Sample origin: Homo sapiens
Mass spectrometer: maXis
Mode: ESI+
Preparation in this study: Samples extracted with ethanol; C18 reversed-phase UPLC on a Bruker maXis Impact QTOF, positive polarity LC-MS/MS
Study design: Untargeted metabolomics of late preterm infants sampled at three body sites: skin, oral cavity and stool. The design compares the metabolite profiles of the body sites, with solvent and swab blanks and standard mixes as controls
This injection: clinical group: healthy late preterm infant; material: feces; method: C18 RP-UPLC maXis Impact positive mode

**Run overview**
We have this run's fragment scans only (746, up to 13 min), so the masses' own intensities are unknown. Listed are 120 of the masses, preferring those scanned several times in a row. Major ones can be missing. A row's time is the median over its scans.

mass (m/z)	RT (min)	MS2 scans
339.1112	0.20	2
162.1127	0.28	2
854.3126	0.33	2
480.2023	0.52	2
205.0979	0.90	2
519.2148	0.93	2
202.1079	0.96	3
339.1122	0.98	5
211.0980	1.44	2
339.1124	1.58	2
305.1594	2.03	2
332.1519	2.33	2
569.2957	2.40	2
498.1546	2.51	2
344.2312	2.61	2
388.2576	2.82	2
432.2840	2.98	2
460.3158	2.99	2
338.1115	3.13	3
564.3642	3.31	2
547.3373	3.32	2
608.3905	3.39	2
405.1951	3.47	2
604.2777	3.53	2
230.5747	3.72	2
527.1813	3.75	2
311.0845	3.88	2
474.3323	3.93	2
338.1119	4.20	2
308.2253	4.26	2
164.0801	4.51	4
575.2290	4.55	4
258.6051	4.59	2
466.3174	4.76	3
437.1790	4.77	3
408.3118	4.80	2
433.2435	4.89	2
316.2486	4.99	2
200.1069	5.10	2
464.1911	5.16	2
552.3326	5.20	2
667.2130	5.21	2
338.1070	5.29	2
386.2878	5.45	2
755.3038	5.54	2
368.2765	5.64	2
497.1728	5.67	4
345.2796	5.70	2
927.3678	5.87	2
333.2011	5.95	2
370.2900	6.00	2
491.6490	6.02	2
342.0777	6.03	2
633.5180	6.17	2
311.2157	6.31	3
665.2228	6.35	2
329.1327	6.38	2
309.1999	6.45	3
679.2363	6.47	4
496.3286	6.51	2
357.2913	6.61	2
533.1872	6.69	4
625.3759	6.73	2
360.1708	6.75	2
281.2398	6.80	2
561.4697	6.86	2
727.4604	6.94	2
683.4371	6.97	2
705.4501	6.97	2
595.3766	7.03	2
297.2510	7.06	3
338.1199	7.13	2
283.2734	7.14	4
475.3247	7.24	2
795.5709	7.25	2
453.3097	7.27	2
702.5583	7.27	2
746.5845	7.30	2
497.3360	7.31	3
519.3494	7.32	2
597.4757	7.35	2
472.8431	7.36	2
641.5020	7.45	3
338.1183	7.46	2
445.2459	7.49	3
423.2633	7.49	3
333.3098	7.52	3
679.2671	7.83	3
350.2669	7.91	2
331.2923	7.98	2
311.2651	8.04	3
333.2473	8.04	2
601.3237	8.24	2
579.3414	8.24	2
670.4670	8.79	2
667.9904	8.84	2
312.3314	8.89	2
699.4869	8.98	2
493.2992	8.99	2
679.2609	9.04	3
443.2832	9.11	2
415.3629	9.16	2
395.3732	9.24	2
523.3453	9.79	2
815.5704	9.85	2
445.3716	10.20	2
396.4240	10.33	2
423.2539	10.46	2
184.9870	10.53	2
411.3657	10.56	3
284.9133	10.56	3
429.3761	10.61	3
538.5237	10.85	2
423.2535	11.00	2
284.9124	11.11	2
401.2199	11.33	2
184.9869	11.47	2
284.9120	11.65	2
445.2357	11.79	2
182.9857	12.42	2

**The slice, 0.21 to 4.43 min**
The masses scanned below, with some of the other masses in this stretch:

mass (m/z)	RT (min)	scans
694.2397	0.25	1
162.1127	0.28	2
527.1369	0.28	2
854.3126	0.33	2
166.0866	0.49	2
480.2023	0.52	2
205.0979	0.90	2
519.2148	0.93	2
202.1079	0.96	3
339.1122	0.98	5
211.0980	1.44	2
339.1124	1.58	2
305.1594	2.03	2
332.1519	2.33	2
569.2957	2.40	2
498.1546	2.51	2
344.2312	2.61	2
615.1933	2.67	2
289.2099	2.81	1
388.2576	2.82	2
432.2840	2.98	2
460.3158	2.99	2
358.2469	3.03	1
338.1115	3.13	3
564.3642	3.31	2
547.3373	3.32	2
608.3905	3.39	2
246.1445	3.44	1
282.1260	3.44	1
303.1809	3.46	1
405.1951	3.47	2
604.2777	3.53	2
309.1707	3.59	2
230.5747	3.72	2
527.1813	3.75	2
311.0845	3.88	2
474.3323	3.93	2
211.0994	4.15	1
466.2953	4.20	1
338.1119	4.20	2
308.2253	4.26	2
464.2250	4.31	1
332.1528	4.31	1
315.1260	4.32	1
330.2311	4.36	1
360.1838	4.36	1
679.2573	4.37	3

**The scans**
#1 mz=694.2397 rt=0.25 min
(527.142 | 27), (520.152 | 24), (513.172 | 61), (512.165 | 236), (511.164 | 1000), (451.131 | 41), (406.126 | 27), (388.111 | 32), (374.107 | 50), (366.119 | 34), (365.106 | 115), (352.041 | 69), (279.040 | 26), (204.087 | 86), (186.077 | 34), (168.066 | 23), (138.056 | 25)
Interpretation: Candidate ion formulas, none certain: C32H40NO16+, score 0.18.

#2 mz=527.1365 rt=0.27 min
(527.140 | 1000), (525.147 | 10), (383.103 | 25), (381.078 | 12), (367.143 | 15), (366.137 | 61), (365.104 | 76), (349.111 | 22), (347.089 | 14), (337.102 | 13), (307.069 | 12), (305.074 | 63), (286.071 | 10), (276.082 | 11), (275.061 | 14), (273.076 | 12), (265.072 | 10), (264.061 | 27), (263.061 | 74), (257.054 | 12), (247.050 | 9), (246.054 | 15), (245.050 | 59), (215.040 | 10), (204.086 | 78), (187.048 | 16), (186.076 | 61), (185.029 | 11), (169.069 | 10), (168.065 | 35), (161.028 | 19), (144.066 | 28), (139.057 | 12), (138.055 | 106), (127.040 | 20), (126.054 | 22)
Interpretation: Candidate ion formulas, none certain: C18H27N2O16+, score 0.11. Precursor loses C6H10O4 to 381.078.

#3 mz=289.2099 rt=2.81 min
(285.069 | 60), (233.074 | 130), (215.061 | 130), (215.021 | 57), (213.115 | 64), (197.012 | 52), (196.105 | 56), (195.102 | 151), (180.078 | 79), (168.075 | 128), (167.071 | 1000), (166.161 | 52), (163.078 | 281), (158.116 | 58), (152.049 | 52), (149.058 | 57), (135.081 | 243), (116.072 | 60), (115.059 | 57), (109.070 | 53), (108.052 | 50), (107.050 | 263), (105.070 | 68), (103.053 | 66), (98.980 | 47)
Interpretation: Low-mass fragments fit 166.161 C11H20N+.

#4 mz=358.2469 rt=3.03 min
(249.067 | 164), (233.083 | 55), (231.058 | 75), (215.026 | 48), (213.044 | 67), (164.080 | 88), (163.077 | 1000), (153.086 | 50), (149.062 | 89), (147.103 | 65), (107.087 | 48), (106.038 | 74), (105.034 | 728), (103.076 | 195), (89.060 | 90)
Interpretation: Tentatively COCCOCCOCCOCCOCCOCCOCCO (C15H32O8, [M+NH4]+). A better scan would help confirm this. Estimated probability 0.62.
Candidates for C15H32O8 [M+NH4]+, with the chance of each:
  COCCOCCOCCOCCOCCOCCOCCO 0.62
  other 0.38

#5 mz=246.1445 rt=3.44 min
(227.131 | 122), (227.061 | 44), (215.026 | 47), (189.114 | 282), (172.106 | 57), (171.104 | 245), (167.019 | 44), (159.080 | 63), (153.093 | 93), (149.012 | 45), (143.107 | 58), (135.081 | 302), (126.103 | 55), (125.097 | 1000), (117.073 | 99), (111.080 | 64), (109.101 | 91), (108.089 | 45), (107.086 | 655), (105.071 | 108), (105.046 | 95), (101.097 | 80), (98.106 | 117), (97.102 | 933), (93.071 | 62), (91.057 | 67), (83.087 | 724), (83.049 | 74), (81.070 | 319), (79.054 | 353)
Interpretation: Candidate ion formulas, none certain: C10H20N3O4+, score 0.25. Low-mass fragments fit 97.102 C7H13+, 93.071 C7H9+, 83.087 C6H11+.

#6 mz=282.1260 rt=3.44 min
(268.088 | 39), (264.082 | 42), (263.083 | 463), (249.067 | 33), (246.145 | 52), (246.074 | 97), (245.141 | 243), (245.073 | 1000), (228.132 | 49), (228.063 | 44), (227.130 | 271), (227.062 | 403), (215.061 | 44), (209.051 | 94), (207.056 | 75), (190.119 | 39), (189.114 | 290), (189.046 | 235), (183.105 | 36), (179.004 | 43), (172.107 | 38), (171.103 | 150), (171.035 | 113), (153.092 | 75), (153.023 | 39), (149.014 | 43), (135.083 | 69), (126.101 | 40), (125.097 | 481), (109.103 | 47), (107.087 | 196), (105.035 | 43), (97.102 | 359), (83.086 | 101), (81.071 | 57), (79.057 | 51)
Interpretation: Candidate ion formulas, none certain: C15H21ClNO2+, score 0.37. Low-mass fragments fit 107.087 C8H11+, 97.102 C7H13+, 83.086 C6H11+, 81.071 C6H9+.

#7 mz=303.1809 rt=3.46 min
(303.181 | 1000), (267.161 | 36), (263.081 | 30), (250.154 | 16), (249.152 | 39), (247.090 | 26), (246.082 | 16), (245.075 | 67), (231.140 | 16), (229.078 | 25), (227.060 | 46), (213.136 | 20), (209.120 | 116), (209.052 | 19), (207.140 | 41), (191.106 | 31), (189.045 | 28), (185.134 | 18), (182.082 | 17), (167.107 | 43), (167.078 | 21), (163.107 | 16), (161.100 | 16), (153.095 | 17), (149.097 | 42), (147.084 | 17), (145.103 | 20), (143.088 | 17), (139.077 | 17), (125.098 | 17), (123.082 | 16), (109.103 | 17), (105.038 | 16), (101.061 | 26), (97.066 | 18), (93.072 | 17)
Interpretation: Fragments: 209.120 C12H17O3+, 167.107 C10H15O2+, 149.097 C10H13O+. Best ion formula, uncertain: C15H27O6+. Estimated probability 0.52.
Candidates for C15H26O6 [M+H]+, with the chance of each:
  CC1(C)OC23C(O)C1C(O)C(O)C2(C)C(O)CCC3(C)O 0.20
  other 0.80

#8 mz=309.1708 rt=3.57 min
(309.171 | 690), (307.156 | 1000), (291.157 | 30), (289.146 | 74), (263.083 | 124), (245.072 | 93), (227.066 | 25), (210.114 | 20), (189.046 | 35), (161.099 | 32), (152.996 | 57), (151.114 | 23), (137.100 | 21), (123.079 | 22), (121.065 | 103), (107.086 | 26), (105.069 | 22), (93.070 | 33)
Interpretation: Likely formula C15H26O5 ([M+Na]+, ion C15H26NaO5+). Some main peaks are unassigned, so the spectrum may be mixed.

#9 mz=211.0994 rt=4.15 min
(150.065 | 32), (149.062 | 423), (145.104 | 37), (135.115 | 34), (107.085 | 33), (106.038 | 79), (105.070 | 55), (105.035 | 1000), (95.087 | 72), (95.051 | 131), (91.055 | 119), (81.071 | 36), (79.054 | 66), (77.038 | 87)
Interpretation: Likely formula C11H14O4 ([M+H]+, ion C11H15O4+). Estimated probability 0.84.
Candidates for C11H14O4 [M+H]+, with the chance of each:
  2-(2-Hydroxyethoxy)ethyl benzoate, O=C(OCCOCCO)c1ccccc1 0.17
  2-(methoxymethoxy)ethyl benzoate, COCOCCOC(=O)c1ccccc1 0.05
  other 0.78

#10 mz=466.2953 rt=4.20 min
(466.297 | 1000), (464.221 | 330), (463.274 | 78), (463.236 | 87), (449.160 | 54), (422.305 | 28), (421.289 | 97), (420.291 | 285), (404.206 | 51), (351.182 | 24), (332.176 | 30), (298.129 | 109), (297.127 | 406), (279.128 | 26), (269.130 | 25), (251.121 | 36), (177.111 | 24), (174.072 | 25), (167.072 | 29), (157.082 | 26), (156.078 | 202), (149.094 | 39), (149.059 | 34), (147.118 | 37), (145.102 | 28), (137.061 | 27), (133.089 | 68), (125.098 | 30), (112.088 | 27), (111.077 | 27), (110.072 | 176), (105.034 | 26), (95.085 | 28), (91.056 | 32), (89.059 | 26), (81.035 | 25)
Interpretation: Precursor loses CH2O2 to 420.291. Low-mass fragments fit 89.059 C4H9O2+.

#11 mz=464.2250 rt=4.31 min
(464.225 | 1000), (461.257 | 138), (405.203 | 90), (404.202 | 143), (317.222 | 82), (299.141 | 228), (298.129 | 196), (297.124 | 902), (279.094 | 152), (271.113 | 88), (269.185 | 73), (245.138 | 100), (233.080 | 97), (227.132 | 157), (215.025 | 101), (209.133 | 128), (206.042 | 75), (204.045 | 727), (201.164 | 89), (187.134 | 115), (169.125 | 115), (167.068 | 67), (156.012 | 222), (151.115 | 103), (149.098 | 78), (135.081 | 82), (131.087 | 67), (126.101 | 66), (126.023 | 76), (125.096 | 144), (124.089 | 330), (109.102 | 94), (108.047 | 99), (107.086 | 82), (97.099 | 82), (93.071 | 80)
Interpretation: Precursor loses C2H4O2 to 404.202. Low-mass fragments fit 169.125 C10H17O2+, 109.102 C8H13+, 93.071 C7H9+.

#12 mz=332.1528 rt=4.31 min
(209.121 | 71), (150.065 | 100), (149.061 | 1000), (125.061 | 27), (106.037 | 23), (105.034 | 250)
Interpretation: [M+NH4]+ of C18H18O5, probably Diethylene glycol dibenzoate, O=C(OCCOCCOC(=O)c1ccccc1)c1ccccc1. Estimated probability 0.84. Class: Benzene and substituted derivatives. A better scan would help confirm this.
Candidates for C18H18O5 [M+NH4]+, with the chance of each:
  Diethylene glycol dibenzoate, O=C(OCCOCCOC(=O)c1ccccc1)c1ccccc1 0.84
  other 0.16

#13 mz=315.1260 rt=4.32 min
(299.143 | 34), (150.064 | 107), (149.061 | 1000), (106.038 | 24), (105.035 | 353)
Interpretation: Fragment formulas: 149.061 C9H9O2+, 105.035 C7H5O+. [M+H]+ of C18H18O5; probably Diethylene glycol dibenzoate, O=C(OCCOCCOC(=O)c1ccccc1)c1ccccc1 or a near isomer. Estimated probability 0.89.
Candidates for C18H18O5 [M+H]+, with the chance of each:
  Diethylene glycol dibenzoate, O=C(OCCOCCOC(=O)c1ccccc1)c1ccccc1 0.48
  other 0.52

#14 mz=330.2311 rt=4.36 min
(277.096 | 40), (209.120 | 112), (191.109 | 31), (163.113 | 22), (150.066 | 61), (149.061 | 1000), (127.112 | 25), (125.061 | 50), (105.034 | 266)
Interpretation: Likely formula C17H28O5 ([M+NH4]+, ion C17H32NO5+). A better scan would help confirm this. Estimated probability 0.75.

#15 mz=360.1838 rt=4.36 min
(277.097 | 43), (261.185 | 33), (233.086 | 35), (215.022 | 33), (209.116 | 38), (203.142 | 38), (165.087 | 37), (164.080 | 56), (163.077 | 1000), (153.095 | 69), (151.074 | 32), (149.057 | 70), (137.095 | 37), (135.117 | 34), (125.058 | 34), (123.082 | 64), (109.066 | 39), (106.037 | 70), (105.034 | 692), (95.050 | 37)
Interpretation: Fragments: 163.077 C10H11O2+, 123.082 C8H11O+, 105.034 C7H5O+. Tentatively Di(propylene glycol) dibenzoate, CC(COCC(C)OC(=O)c1ccccc1)OC(=O)c1ccccc1 (C20H22O5, [M+NH4]+). Estimated probability 0.61. Class: Benzene and substituted derivatives.
Candidates for C20H22O5 [M+NH4]+, with the chance of each:
  Di(propylene glycol) dibenzoate, CC(COCC(C)OC(=O)c1ccccc1)OC(=O)c1ccccc1 0.61
  2-(2-benzoyloxypropoxy)propyl benzoate, CC(COC(=O)c1ccccc1)OCC(C)OC(=O)c1ccccc1 0.14
  2-(1-benzoyloxypropan-2-yloxy)propyl benzoate, CC(COC(=O)c1ccccc1)OC(C)COC(=O)c1ccccc1 0.06
  3-(3-benzoyloxypropoxy)propyl benzoate, O=C(OCCCOCCCOC(=O)c1ccccc1)c1ccccc1 0.04
  other 0.15

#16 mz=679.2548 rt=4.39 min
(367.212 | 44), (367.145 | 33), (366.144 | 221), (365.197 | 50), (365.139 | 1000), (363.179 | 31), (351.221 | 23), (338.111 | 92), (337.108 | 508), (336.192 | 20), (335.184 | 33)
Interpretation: Candidate ion formulas, none certain: C40H39O10+, score 0.20.

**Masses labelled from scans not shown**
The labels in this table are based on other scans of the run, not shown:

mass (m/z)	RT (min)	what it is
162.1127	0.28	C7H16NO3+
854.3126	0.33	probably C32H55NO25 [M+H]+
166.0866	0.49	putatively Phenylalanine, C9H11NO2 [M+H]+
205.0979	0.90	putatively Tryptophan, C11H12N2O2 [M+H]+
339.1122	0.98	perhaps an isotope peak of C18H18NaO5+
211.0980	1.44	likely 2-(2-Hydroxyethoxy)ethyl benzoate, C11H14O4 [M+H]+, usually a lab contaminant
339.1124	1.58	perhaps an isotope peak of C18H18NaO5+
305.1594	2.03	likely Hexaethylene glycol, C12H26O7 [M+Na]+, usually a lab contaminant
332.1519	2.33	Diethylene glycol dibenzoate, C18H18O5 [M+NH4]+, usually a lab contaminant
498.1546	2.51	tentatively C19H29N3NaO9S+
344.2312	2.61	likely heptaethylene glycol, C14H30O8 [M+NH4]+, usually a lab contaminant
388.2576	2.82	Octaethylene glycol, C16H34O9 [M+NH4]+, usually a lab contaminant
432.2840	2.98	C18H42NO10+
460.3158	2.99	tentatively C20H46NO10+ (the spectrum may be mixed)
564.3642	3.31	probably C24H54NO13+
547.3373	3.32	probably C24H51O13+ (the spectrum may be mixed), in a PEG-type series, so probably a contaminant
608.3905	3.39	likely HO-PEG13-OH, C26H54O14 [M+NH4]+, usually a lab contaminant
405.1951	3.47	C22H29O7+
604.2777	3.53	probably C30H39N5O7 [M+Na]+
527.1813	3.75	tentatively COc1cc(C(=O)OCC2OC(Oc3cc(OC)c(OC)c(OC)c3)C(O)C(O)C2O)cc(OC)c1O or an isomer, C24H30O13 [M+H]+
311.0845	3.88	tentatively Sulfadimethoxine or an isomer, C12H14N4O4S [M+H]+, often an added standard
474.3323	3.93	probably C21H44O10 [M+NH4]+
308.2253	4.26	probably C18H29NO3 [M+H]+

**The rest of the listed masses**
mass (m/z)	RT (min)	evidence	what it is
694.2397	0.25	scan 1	unassigned
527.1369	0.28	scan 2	unassigned
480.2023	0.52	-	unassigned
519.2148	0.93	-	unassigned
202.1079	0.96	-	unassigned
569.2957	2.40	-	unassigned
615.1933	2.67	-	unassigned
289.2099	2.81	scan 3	unassigned
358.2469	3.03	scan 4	tentatively COCCOCCOCCOCCOCCOCCOCCO, C15H32O8 [M+NH4]+, usually a lab contaminant
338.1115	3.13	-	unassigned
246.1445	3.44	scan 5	unassigned
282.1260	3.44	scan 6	unassigned
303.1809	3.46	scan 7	tentatively C15H27O6+
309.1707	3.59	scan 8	probably C15H26O5 [M+Na]+ (the spectrum may be mixed)
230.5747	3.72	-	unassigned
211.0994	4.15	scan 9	probably C11H14O4 [M+H]+
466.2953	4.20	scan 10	unassigned
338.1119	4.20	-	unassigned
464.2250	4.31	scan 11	unassigned
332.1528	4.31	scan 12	likely Diethylene glycol dibenzoate, C18H18O5 [M+NH4]+, usually a lab contaminant
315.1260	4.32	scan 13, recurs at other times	likely Diethylene glycol dibenzoate or an isomer, C18H18O5 [M+H]+, usually a lab contaminant (perhaps background, or a peak's tail)
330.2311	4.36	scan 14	probably C17H28O5 [M+NH4]+
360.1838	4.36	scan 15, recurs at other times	tentatively Di(propylene glycol) dibenzoate, C20H22O5 [M+NH4]+, usually a lab contaminant (perhaps background, or a peak's tail)
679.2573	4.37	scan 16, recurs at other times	unassigned (perhaps background, or a peak's tail)